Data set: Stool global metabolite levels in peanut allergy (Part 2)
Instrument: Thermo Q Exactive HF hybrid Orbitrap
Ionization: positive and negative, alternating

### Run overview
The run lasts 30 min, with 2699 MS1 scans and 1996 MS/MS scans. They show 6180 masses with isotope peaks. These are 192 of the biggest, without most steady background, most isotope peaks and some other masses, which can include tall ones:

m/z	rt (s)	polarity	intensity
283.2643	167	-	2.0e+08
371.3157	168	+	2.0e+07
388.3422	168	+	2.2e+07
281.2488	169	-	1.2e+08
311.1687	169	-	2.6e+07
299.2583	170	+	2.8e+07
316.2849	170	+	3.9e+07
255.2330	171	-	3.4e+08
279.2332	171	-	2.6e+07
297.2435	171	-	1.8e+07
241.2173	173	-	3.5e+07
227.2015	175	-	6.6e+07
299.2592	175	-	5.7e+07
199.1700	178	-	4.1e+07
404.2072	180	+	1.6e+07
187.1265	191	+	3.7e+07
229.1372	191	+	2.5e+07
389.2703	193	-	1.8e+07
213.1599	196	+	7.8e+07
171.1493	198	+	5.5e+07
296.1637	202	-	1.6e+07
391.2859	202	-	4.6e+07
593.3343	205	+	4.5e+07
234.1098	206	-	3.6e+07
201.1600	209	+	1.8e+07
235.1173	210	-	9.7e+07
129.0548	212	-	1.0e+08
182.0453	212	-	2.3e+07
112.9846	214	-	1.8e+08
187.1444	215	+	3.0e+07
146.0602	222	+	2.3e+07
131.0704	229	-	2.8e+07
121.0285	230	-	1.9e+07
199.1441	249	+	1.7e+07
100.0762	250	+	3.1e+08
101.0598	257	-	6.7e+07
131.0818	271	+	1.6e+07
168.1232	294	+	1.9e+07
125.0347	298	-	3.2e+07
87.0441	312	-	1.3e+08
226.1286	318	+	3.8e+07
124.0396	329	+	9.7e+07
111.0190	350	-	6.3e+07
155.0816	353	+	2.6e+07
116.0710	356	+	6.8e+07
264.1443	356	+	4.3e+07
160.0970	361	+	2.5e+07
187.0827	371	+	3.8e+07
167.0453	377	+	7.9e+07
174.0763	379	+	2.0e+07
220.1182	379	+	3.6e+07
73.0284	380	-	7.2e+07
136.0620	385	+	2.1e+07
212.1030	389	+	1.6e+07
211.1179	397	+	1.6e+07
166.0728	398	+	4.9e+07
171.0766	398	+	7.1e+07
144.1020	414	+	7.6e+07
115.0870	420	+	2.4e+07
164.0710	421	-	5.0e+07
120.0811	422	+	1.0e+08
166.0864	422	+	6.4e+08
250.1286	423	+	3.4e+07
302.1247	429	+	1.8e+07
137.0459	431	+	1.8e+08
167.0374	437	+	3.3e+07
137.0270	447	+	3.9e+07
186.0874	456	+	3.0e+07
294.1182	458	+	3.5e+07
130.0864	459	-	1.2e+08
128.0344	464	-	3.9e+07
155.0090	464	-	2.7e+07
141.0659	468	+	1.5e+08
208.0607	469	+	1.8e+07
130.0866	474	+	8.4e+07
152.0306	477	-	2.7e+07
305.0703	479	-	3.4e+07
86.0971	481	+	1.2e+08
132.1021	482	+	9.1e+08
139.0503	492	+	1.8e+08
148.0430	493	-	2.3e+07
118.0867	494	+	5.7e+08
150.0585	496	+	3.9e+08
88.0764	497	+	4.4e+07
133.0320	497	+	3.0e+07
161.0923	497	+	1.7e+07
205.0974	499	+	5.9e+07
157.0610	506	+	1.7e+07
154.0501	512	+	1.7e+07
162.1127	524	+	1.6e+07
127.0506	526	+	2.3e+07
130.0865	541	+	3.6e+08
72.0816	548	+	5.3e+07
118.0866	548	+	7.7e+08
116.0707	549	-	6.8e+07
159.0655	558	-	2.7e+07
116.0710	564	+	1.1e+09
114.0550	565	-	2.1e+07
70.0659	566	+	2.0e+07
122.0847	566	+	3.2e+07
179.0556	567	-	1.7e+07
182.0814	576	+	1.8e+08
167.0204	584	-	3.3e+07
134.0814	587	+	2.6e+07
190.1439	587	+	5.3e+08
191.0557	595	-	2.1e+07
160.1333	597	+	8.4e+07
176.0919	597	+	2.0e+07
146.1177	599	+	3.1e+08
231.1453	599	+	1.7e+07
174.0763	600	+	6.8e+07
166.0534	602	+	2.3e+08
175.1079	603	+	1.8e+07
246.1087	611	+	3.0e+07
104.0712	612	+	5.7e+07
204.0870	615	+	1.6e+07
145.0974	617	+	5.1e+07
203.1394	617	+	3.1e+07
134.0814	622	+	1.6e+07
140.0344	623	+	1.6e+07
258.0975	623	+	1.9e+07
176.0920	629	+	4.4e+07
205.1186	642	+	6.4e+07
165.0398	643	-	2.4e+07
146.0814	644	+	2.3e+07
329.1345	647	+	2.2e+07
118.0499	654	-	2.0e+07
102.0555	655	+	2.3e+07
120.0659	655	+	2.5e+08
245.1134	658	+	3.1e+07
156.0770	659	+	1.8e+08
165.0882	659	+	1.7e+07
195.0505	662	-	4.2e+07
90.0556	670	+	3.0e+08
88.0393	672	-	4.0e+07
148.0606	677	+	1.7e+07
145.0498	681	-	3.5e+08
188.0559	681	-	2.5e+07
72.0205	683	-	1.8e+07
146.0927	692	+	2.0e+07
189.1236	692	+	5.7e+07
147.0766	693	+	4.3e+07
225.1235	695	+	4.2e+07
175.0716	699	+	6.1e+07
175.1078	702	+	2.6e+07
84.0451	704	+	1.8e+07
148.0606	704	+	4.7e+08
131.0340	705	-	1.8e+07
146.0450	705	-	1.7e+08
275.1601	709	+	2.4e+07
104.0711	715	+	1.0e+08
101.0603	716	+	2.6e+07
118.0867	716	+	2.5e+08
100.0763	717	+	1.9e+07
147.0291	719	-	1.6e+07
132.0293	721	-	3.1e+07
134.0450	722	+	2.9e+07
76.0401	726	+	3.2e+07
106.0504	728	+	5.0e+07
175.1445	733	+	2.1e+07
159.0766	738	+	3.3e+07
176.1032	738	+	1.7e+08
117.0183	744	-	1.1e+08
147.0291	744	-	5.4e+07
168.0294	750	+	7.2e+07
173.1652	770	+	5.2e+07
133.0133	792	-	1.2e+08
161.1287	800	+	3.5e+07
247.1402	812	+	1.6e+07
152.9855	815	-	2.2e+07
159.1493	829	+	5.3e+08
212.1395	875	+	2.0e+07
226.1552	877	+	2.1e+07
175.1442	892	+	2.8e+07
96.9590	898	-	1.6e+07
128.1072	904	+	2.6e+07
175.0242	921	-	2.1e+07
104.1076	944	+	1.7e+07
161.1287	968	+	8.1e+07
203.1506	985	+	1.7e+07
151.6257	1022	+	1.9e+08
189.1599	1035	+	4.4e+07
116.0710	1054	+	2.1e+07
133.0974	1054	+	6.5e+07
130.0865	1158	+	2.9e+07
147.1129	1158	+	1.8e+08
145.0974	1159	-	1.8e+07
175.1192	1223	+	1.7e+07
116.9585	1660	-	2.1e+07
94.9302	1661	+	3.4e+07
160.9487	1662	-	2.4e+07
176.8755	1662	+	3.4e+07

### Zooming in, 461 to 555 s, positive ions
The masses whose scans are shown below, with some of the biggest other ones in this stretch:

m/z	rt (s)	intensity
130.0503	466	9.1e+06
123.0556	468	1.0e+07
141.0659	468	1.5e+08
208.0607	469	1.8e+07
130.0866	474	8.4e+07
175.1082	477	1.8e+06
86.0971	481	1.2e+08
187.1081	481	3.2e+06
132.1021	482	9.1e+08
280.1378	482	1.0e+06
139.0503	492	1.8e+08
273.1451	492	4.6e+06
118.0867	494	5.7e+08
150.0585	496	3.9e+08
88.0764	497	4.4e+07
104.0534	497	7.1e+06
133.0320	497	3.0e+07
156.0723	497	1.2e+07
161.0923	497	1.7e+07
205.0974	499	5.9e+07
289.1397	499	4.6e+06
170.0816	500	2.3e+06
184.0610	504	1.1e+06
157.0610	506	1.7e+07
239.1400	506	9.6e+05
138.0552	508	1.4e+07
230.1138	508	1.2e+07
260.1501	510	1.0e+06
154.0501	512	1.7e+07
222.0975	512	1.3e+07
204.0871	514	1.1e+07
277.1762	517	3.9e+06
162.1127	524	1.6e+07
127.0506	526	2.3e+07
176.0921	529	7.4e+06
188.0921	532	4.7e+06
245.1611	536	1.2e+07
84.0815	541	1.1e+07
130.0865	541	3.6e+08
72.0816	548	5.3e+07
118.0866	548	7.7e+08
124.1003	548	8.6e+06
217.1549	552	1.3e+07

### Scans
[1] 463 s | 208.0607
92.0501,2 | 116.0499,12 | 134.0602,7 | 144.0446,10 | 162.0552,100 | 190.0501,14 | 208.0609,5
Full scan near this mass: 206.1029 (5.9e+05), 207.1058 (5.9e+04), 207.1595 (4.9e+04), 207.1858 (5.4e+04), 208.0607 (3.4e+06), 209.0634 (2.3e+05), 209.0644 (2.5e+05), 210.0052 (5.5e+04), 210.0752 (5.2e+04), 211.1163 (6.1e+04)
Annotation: Ion formula C10H10NO4+; adduct and structure open. Estimated probability 1.00.
Peaks: m/z 208.0609 C10H10NO4+ precursor | m/z 190.0501 C10H8NO3+ | m/z 162.0552 C9H8NO2+ | m/z 144.0446 C9H6NO+ | m/z 134.0602 C8H8NO+ | m/z 116.0499 C8H6N+

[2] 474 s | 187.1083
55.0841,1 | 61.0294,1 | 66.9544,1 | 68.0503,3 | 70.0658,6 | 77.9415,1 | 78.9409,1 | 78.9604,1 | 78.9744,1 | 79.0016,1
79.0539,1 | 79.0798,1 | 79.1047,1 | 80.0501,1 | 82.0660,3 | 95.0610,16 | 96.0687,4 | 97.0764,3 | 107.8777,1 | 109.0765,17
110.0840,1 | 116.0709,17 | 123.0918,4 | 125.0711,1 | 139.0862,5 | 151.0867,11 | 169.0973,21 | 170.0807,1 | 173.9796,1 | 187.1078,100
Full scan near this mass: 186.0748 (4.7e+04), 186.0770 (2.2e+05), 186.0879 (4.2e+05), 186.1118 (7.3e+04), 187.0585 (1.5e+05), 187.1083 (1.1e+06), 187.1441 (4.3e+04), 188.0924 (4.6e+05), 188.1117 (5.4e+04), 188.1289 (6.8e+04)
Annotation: Ion C8H15N2O3+, likely [M+H]+ of C8H14N2O3; structure open. Estimated probability 0.72.
Peaks: m/z 187.1078 C8H15N2O3+ precursor | m/z 170.0807 C8H12NO3+ | m/z 169.0973 C8H13N2O2+ | m/z 151.0867 C8H11N2O+ | m/z 139.0862 C7H11N2O+ | m/z 123.0918 C7H11N2+ | m/z 116.0709 C5H10NO2+ | m/z 109.0765 C6H9N2+ | m/z 97.0764 C5H9N2+ | m/z 95.0610 C5H7N2+ | m/z 82.0660 C5H8N+ | m/z 80.0501 C5H6N+ | m/z 70.0658 C4H8N+ | m/z 68.0503 C4H6N+
Structure candidates for C8H14N2O3 [M+H]+, most likely first: Cn1cncc1CC(O)C(O)CO (in silico), p=0.08 | 4-(1,2-dihydropyrazin-3-yl)butane-1,2,3-triol, OCC(O)C(O)CC1=NC=CNC1, p=0.03 | other, p=0.89

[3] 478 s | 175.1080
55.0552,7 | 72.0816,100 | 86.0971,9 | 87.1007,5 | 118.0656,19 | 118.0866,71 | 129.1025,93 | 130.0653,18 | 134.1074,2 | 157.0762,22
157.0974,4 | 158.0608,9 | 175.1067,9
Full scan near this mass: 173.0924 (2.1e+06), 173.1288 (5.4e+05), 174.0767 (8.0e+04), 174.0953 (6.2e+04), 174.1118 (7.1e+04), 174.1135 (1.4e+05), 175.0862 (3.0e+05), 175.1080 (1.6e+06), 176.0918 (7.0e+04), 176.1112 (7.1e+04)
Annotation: Level 2: Gly-Val | C7H14N2O3 | [M+H]+ | CC(C)C(N=C(O)CN)C(=O)O The spectrum does not separate it from CC(CC(N)=O)NC(C)C(=O)O.
Peaks: m/z 175.1067 C7H15N2O3+ precursor | m/z 157.0974 C7H13N2O2+ | m/z 129.1025 C6H13N2O+ | m/z 118.0866 C5H12NO2+ | m/z 72.0816 C4H10N+ | m/z 55.0552 C4H7+

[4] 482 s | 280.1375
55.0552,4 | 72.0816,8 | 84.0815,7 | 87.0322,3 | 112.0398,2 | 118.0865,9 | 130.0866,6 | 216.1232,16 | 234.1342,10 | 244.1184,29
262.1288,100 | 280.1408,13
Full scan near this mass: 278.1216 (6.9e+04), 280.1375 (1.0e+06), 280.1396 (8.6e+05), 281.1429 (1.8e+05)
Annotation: Ion C11H22NO7+, likely [M+H]+ of C11H21NO7; structure open. Estimated probability 0.98.
Peaks: m/z 280.1408 C11H22NO7+ precursor | m/z 262.1288 C11H20NO6+ | m/z 244.1184 C11H18NO5+ | m/z 234.1342 C10H20NO5+ | m/z 216.1232 C10H18NO4+ | m/z 130.0866 C6H12NO2+ | m/z 118.0865 C5H12NO2+ | m/z 84.0815 C5H10N+ | m/z 72.0816 C4H10N+ | m/z 55.0552 C4H7+
Structure candidates for C11H21NO7 [M+H]+, most likely first: N-(1-Deoxy-1-fructosyl)valine, CC(C)C(NCC1(O)OC(CO)C(O)C1O)C(=O)O, p=0.15 | CC(C)C(NCC(=O)C(O)C(O)C(O)CO)C(=O)O, p=0.08 | N-(1-deoxy-fructopyranos-1-yl)-valine betaine, CC(C)C(NCC1(O)OCC(O)C(O)C1O)C(=O)O, p=0.07 | other, p=0.70

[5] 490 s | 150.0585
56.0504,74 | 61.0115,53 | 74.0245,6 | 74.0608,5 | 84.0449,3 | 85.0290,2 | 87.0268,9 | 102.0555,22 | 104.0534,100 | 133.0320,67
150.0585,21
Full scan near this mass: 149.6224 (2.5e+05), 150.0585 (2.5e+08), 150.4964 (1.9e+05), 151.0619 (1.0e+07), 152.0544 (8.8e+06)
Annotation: C5H11NO2S, seen as [M+H]+. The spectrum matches Methionine, CSCCC(N)C(=O)O (MSI level 2).
Peaks: m/z 150.0585 C5H12NO2S+ precursor | m/z 133.0320 C5H9O2S+ | m/z 104.0534 C4H10NS+ | m/z 102.0555 C4H8NO2+ | m/z 87.0268 C4H7S+ | m/z 85.0290 C4H5O2+ | m/z 84.0449 C4H6NO+ | m/z 74.0608 C3H8NO+ | m/z 74.0245 C2H4NO2+ | m/z 61.0115 C2H5S+ | m/z 56.0504 C3H6N+

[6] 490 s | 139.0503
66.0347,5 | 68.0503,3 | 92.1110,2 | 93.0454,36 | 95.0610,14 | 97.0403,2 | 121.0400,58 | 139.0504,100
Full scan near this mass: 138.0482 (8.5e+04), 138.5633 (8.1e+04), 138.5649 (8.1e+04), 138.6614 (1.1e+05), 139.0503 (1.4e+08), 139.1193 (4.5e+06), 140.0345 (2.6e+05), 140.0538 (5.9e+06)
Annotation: Urocanic acid, C6H6N2O2, [M+H]+, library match (level 2). SMILES O=C(O)C=Cc1cnc[nH]1 A positional isomer or stereoisomer could give the same spectrum.
Peaks: m/z 139.0504 C6H7N2O2+ precursor | m/z 121.0400 C6H5N2O+ | m/z 97.0403 C4H5N2O+ | m/z 95.0610 C5H7N2+ | m/z 93.0454 C5H5N2+ | m/z 68.0503 C4H6N+ | m/z 66.0347 C4H4N+

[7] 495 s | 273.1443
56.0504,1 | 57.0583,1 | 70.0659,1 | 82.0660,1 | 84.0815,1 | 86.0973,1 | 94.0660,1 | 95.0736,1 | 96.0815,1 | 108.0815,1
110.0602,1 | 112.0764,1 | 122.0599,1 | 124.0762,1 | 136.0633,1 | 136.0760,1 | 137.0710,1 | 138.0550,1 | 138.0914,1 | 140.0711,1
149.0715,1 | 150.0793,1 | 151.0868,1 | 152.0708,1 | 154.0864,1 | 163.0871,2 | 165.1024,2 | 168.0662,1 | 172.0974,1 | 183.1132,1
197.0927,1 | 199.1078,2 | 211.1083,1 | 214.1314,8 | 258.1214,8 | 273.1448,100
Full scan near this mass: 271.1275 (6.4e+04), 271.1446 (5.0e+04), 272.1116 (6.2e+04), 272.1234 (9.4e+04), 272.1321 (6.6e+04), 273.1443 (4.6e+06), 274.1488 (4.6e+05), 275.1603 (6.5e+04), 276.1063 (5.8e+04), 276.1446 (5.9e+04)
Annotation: Ion C12H21N2O5+, likely [M+H]+ of C12H20N2O5; structure open. Estimated probability 0.95.
Peaks: m/z 273.1448 C12H21N2O5+ precursor | m/z 258.1214 C11H18N2O5+• | m/z 211.1083 C10H15N2O3+ | m/z 199.1078 C9H15N2O3+ | m/z 197.0927 C9H13N2O3+ | m/z 183.1132 C9H15N2O2+ | m/z 172.0974 C8H14NO3+ | m/z 168.0662 C8H10NO3+ | m/z 165.1024 C9H13N2O+ | m/z 163.0871 C9H11N2O+ | m/z 154.0864 C8H12NO2+ | m/z 152.0708 C8H10NO2+ | m/z 151.0868 C8H11N2O+ | m/z 150.0793 C8H10N2O+• | m/z 149.0715 C8H9N2O+ | m/z 140.0711 C7H10NO2+ | m/z 138.0914 C8H12NO+ | m/z 138.0550 C7H8NO2+ | m/z 137.0710 C7H9N2O+ | m/z 136.0760 C8H10NO+ | m/z 124.0762 C7H10NO+ | m/z 122.0599 C7H8NO+ | m/z 112.0764 C6H10NO+ | m/z 110.0602 C6H8NO+ | m/z 108.0815 C7H10N+ | m/z 96.0815 C6H10N+ | m/z 94.0660 C6H8N+ | m/z 86.0973 C5H12N+ | m/z 84.0815 C5H10N+ | m/z 82.0660 C5H8N+ | m/z 70.0659 C4H8N+ | m/z 56.0504 C3H6N+
Structure candidates for C12H20N2O5 [M+H]+, most likely first: CCNC1=C(OC)C(=NCC(=O)O)CC(O)(CO)C1, p=0.45 | other, p=0.55

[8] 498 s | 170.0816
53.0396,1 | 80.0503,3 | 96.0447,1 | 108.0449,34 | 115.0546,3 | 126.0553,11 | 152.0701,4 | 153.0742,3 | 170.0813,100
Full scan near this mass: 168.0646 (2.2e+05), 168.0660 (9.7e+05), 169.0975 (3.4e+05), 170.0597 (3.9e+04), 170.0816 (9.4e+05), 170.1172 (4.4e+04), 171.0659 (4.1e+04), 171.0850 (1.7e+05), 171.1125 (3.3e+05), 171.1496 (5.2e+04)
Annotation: Ion C8H12NO3+, likely [M+H]+ of C8H11NO3; structure open. Estimated probability 0.86.
Peaks: m/z 170.0813 C8H12NO3+ precursor | m/z 152.0701 C8H10NO2+ | m/z 126.0553 C6H8NO2+ | m/z 108.0449 C6H6NO+ | m/z 80.0503 C5H6N+

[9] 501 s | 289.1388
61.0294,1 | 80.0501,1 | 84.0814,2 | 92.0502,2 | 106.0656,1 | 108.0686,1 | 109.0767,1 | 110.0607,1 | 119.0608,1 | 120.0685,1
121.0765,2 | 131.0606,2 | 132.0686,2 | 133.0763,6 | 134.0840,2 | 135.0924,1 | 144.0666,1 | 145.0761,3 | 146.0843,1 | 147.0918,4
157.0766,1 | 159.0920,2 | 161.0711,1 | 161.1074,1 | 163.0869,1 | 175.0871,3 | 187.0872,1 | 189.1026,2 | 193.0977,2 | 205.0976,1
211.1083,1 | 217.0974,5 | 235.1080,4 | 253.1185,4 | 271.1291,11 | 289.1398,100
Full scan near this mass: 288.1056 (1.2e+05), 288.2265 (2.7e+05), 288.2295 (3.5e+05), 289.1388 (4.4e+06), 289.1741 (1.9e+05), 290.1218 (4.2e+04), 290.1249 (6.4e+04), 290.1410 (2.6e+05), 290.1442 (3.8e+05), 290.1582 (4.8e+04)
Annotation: Ion C12H21N2O6+, likely [M+H]+ of C12H20N2O6; structure open. Estimated probability 0.95.
Peaks: m/z 289.1398 C12H21N2O6+ precursor | m/z 271.1291 C12H19N2O5+ | m/z 253.1185 C12H17N2O4+ | m/z 235.1080 C12H15N2O3+ | m/z 217.0974 C12H13N2O2+ | m/z 211.1083 C10H15N2O3+ | m/z 205.0976 C11H13N2O2+ | m/z 193.0977 C10H13N2O2+ | m/z 189.1026 C11H13N2O+ | m/z 187.0872 C11H11N2O+ | m/z 175.0871 C10H11N2O+ | m/z 163.0869 C9H11N2O+ | m/z 161.1074 C10H13N2+ | m/z 161.0711 C9H9N2O+ | m/z 159.0920 C10H11N2+ | m/z 157.0766 C10H9N2+ | m/z 147.0918 C9H11N2+ | m/z 145.0761 C9H9N2+ | m/z 144.0666 C6H10NO3+ | m/z 135.0924 C8H11N2+ | m/z 134.0840 C8H10N2+• | m/z 133.0763 C8H9N2+ | m/z 132.0686 C8H8N2+• | m/z 131.0606 C8H7N2+ | m/z 121.0765 C7H9N2+ | m/z 120.0685 C7H8N2+• | m/z 119.0608 C7H7N2+ | m/z 110.0607 C6H8NO+ | m/z 109.0767 C6H9N2+ | m/z 108.0686 C6H8N2+• | m/z 106.0656 C7H8N+ | m/z 92.0502 C6H6N+ | m/z 84.0814 C5H10N+ | m/z 80.0501 C5H6N+ | m/z 61.0294 C2H5O2+
Structure candidates for C12H20N2O6 [M+H]+, most likely first: 4-[6-(2,3,4-trihydroxybutyl)pyrazin-2-yl]butane-1,2,3-triol, OCC(O)C(O)Cc1cncc(CC(O)C(O)CO)n1, p=0.15 | 4-[5-(2,3,4-trihydroxybutyl)pyrazin-2-yl]butane-1,2,3-triol, OCC(O)C(O)Cc1cnc(CC(O)C(O)CO)cn1 (in silico), p=0.08 | OCC(O)CC(O)c1cnc(CC(O)C(O)CO)cn1, p=0.05 | 1-[5-(3,4-dihydroxybutyl)pyrazin-2-yl]butane-1,2,3,4-tetrol, OCC(O)CCc1cnc(C(O)C(O)C(O)CO)cn1, p=0.04 | other, p=0.68

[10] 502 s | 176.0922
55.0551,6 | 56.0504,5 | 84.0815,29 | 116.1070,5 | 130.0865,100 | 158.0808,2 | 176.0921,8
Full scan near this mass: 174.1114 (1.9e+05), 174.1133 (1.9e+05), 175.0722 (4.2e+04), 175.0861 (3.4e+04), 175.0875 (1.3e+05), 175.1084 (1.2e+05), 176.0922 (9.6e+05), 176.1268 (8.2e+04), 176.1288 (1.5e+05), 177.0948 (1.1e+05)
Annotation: Ion C7H14NO4+, likely [M+H]+ of C7H13NO4; structure open. Estimated probability 0.96. Class: Carboxylic acids and derivatives.
Peaks: m/z 176.0921 C7H14NO4+ precursor | m/z 130.0865 C6H12NO2+ | m/z 84.0815 C5H10N+ | m/z 56.0504 C3H6N+ | m/z 55.0551 C4H7+
Structure candidates for C7H13NO4 [M+H]+, most likely first: 2-(dimethylamino)pentanedioic acid, CN(C)C(CCC(=O)O)C(=O)O, p=0.19 | 2-(ethylamino)pentanedioic acid, CCNC(CCC(=O)O)C(=O)O, p=0.03 | other, p=0.78

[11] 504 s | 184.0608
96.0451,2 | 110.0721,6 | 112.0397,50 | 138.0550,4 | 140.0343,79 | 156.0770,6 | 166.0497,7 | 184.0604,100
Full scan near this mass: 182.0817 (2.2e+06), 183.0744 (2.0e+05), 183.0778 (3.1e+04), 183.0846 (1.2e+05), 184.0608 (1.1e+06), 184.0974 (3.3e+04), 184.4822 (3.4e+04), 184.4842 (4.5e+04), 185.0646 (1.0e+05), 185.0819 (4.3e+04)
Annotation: Ion C8H10NO4+, likely [M+H]+ of C8H9NO4; structure open. Estimated probability 0.98.
Peaks: m/z 184.0604 C8H10NO4+ precursor | m/z 166.0497 C8H8NO3+ | m/z 140.0343 C6H6NO3+ | m/z 138.0550 C7H8NO2+ | m/z 112.0397 C5H6NO2+
Structure candidates for C8H9NO4 [M+H]+, most likely first: O=C(OCCO)c1cccnc1O (in silico), p=0.12 | O=C(OCCO)c1ncccc1O (in silico), p=0.04 | other, p=0.84

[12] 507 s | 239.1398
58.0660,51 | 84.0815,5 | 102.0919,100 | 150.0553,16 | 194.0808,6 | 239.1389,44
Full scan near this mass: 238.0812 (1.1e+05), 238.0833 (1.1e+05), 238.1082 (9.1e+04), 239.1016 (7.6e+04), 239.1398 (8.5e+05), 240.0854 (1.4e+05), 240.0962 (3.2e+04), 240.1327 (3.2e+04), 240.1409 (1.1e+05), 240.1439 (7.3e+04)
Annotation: Ion C12H19N2O3+, likely [M+H]+ of C12H18N2O3; structure open. Estimated probability 0.89.
Peaks: m/z 239.1389 C12H19N2O3+ precursor | m/z 194.0808 C10H12NO3+ | m/z 150.0553 C8H8NO2+ | m/z 102.0919 C5H12NO+ | m/z 84.0815 C5H10N+ | m/z 58.0660 C3H8N+
Structure candidates for C12H18N2O3 [M+H]+, most likely first: 1-(1,3-benzodioxol-5-ylamino)-3-(dimethylamino)propan-2-ol, CN(C)CC(O)CNc1ccc2c(c1)OCO2, p=0.18 | other, p=0.82

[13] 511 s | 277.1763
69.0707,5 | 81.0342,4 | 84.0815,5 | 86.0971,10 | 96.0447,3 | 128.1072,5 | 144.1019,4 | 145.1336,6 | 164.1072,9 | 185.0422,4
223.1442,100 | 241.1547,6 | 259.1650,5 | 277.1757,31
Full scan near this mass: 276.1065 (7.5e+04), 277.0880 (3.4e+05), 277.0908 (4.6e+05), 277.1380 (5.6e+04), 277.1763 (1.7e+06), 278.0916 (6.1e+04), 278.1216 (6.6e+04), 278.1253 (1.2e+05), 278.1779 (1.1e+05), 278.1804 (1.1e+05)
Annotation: Ion C12H25N2O5+, likely [M+H]+ of C12H24N2O5; structure open. Estimated probability 0.98.
Peaks: m/z 277.1757 C12H25N2O5+ precursor | m/z 259.1650 C12H23N2O4+ | m/z 241.1547 C12H21N2O3+ | m/z 223.1442 C12H19N2O2+ | m/z 164.1072 C10H14NO+ | m/z 145.1336 C7H17N2O+ | m/z 128.1072 C7H14NO+ | m/z 86.0971 C5H12N+ | m/z 84.0815 C5H10N+ | m/z 81.0342 C5H5O+ | m/z 69.0707 C5H9+
Structure candidates for C12H24N2O5 [M+H]+, most likely first: CC(=O)NCCCCCNCC(=O)C(O)C(O)CO (in silico), p=0.15 | CC(=O)NCCCCCNCC1(O)OCC(O)C1O (in silico), p=0.05 | other, p=0.80

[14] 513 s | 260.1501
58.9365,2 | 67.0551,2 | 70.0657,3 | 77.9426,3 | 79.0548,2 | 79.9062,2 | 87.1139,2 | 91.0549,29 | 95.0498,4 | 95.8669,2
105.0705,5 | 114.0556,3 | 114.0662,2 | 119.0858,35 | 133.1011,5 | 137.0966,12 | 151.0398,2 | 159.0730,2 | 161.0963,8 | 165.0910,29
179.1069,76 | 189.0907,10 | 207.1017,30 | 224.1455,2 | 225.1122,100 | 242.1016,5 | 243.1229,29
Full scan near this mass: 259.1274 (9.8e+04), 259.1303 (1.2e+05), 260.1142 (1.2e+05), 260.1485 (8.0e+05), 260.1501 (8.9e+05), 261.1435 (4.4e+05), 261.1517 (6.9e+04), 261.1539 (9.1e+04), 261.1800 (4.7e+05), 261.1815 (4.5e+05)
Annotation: Ion C12H22NO5+, likely [M+NH4]+ of C12H18O5; structure open. Estimated probability 0.97.
Peaks: m/z 243.1229 C12H19O5+ | m/z 225.1122 C12H17O4+ | m/z 207.1017 C12H15O3+ | m/z 189.0907 C12H13O2+ | m/z 179.1069 C11H15O2+ | m/z 165.0910 C10H13O2+ | m/z 161.0963 C11H13O+ | m/z 137.0966 C9H13O+ | m/z 133.1011 C10H13+ | m/z 119.0858 C9H11+ | m/z 105.0705 C8H9+ | m/z 91.0549 C7H7+

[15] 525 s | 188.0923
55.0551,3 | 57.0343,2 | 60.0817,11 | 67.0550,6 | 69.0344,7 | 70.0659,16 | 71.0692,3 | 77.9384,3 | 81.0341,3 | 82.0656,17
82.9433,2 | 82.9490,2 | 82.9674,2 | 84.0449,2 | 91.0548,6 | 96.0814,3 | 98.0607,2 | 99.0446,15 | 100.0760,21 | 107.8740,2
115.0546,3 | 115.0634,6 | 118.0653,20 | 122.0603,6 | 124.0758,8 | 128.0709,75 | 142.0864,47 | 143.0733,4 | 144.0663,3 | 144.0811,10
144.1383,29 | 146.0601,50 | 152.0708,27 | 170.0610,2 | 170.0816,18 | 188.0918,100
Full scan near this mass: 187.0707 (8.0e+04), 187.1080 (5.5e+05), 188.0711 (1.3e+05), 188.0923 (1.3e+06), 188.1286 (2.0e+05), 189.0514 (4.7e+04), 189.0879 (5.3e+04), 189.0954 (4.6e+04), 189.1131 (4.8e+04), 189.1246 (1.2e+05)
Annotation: Ion formula C8H14NO4+; adduct and structure open. Another ion of the same compound would help confirm this. Estimated probability 0.95.
Peaks: m/z 188.0918 C8H14NO4+ precursor | m/z 170.0816 C8H12NO3+ | m/z 152.0708 C8H10NO2+ | m/z 144.0663 C6H10NO3+ | m/z 142.0864 C7H12NO2+ | m/z 128.0709 C6H10NO2+ | m/z 124.0758 C7H10NO+ | m/z 122.0603 C7H8NO+ | m/z 100.0760 C5H10NO+ | m/z 99.0446 C5H7O2+ | m/z 96.0814 C6H10N+ | m/z 91.0548 C7H7+ | m/z 82.0656 C5H8N+ | m/z 70.0659 C4H8N+ | m/z 69.0344 C4H5O+ | m/z 67.0550 C5H7+ | m/z 60.0817 C3H10N+

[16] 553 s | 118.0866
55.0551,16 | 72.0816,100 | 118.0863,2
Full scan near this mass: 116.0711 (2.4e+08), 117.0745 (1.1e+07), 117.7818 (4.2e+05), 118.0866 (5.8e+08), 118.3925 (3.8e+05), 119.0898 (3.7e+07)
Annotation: Ion formula C5H12NO2+; adduct and structure open. Estimated probability 1.00. Class: Carboxylic acids and derivatives.
Peaks: m/z 118.0863 C5H12NO2+ precursor | m/z 72.0816 C4H10N+ | m/z 55.0551 C4H7+

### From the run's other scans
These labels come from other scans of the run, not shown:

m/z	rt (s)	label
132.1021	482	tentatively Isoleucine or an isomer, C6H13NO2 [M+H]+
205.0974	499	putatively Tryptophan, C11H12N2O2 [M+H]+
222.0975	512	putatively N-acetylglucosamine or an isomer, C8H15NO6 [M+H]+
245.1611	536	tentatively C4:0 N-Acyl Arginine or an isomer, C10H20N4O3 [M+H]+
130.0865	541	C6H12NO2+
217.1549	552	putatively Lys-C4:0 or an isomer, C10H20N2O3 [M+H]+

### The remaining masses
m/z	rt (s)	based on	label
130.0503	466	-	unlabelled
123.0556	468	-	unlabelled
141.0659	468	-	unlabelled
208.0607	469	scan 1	C10H10NO4+
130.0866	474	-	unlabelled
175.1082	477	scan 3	putatively Gly-Val or an isomer, C7H14N2O3 [M+H]+
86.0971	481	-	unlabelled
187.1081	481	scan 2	probably C8H14N2O3 [M+H]+
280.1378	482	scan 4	probably C11H21NO7 [M+H]+
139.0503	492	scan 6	putatively Urocanic acid, C6H6N2O2 [M+H]+
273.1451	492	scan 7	probably C12H20N2O5 [M+H]+
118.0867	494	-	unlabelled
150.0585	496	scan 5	putatively Methionine, C5H11NO2S [M+H]+
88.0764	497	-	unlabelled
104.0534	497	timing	probably an in-source fragment of the molecule that gives 150.0585 (putatively Methionine)
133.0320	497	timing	probably [M+H-NH3]+ of the molecule that gives 150.0585 (putatively Methionine)
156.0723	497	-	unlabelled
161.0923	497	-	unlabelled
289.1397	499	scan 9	probably C12H20N2O6 [M+H]+
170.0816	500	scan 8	probably C8H11NO3 [M+H]+
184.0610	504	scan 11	probably C8H9NO4 [M+H]+
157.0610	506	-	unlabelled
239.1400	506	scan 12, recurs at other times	probably C12H18N2O3 [M+H]+ (perhaps background, or a peak's tail)
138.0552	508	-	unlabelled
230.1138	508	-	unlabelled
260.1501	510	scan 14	probably C12H18O5 [M+NH4]+
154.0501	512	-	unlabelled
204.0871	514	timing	probably [M+H-H2O]+ of the molecule that gives 222.0975 (putatively N-acetylglucosamine or an isomer)
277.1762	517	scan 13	probably C12H24N2O5 [M+H]+
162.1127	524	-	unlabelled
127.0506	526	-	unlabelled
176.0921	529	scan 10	probably C7H13NO4 [M+H]+
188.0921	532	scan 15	probably C8H14NO4+
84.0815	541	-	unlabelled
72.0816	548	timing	probably an in-source fragment of the molecule that gives 118.0866 (C5H12NO2+)
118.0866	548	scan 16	C5H12NO2+
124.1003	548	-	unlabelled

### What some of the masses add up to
- At 496 s, 3 masses probably come from one molecule, putatively Methionine (C5H11NO2S): 150.0585 [M+H]+, 133.0320 [M+H-NH3]+ and 104.0534 fragment.
- At 512 s, 2 masses probably come from one molecule, putatively N-acetylglucosamine or an isomer (C8H15NO6): 222.0975 [M+H]+ and 204.0871 [M+H-H2O]+.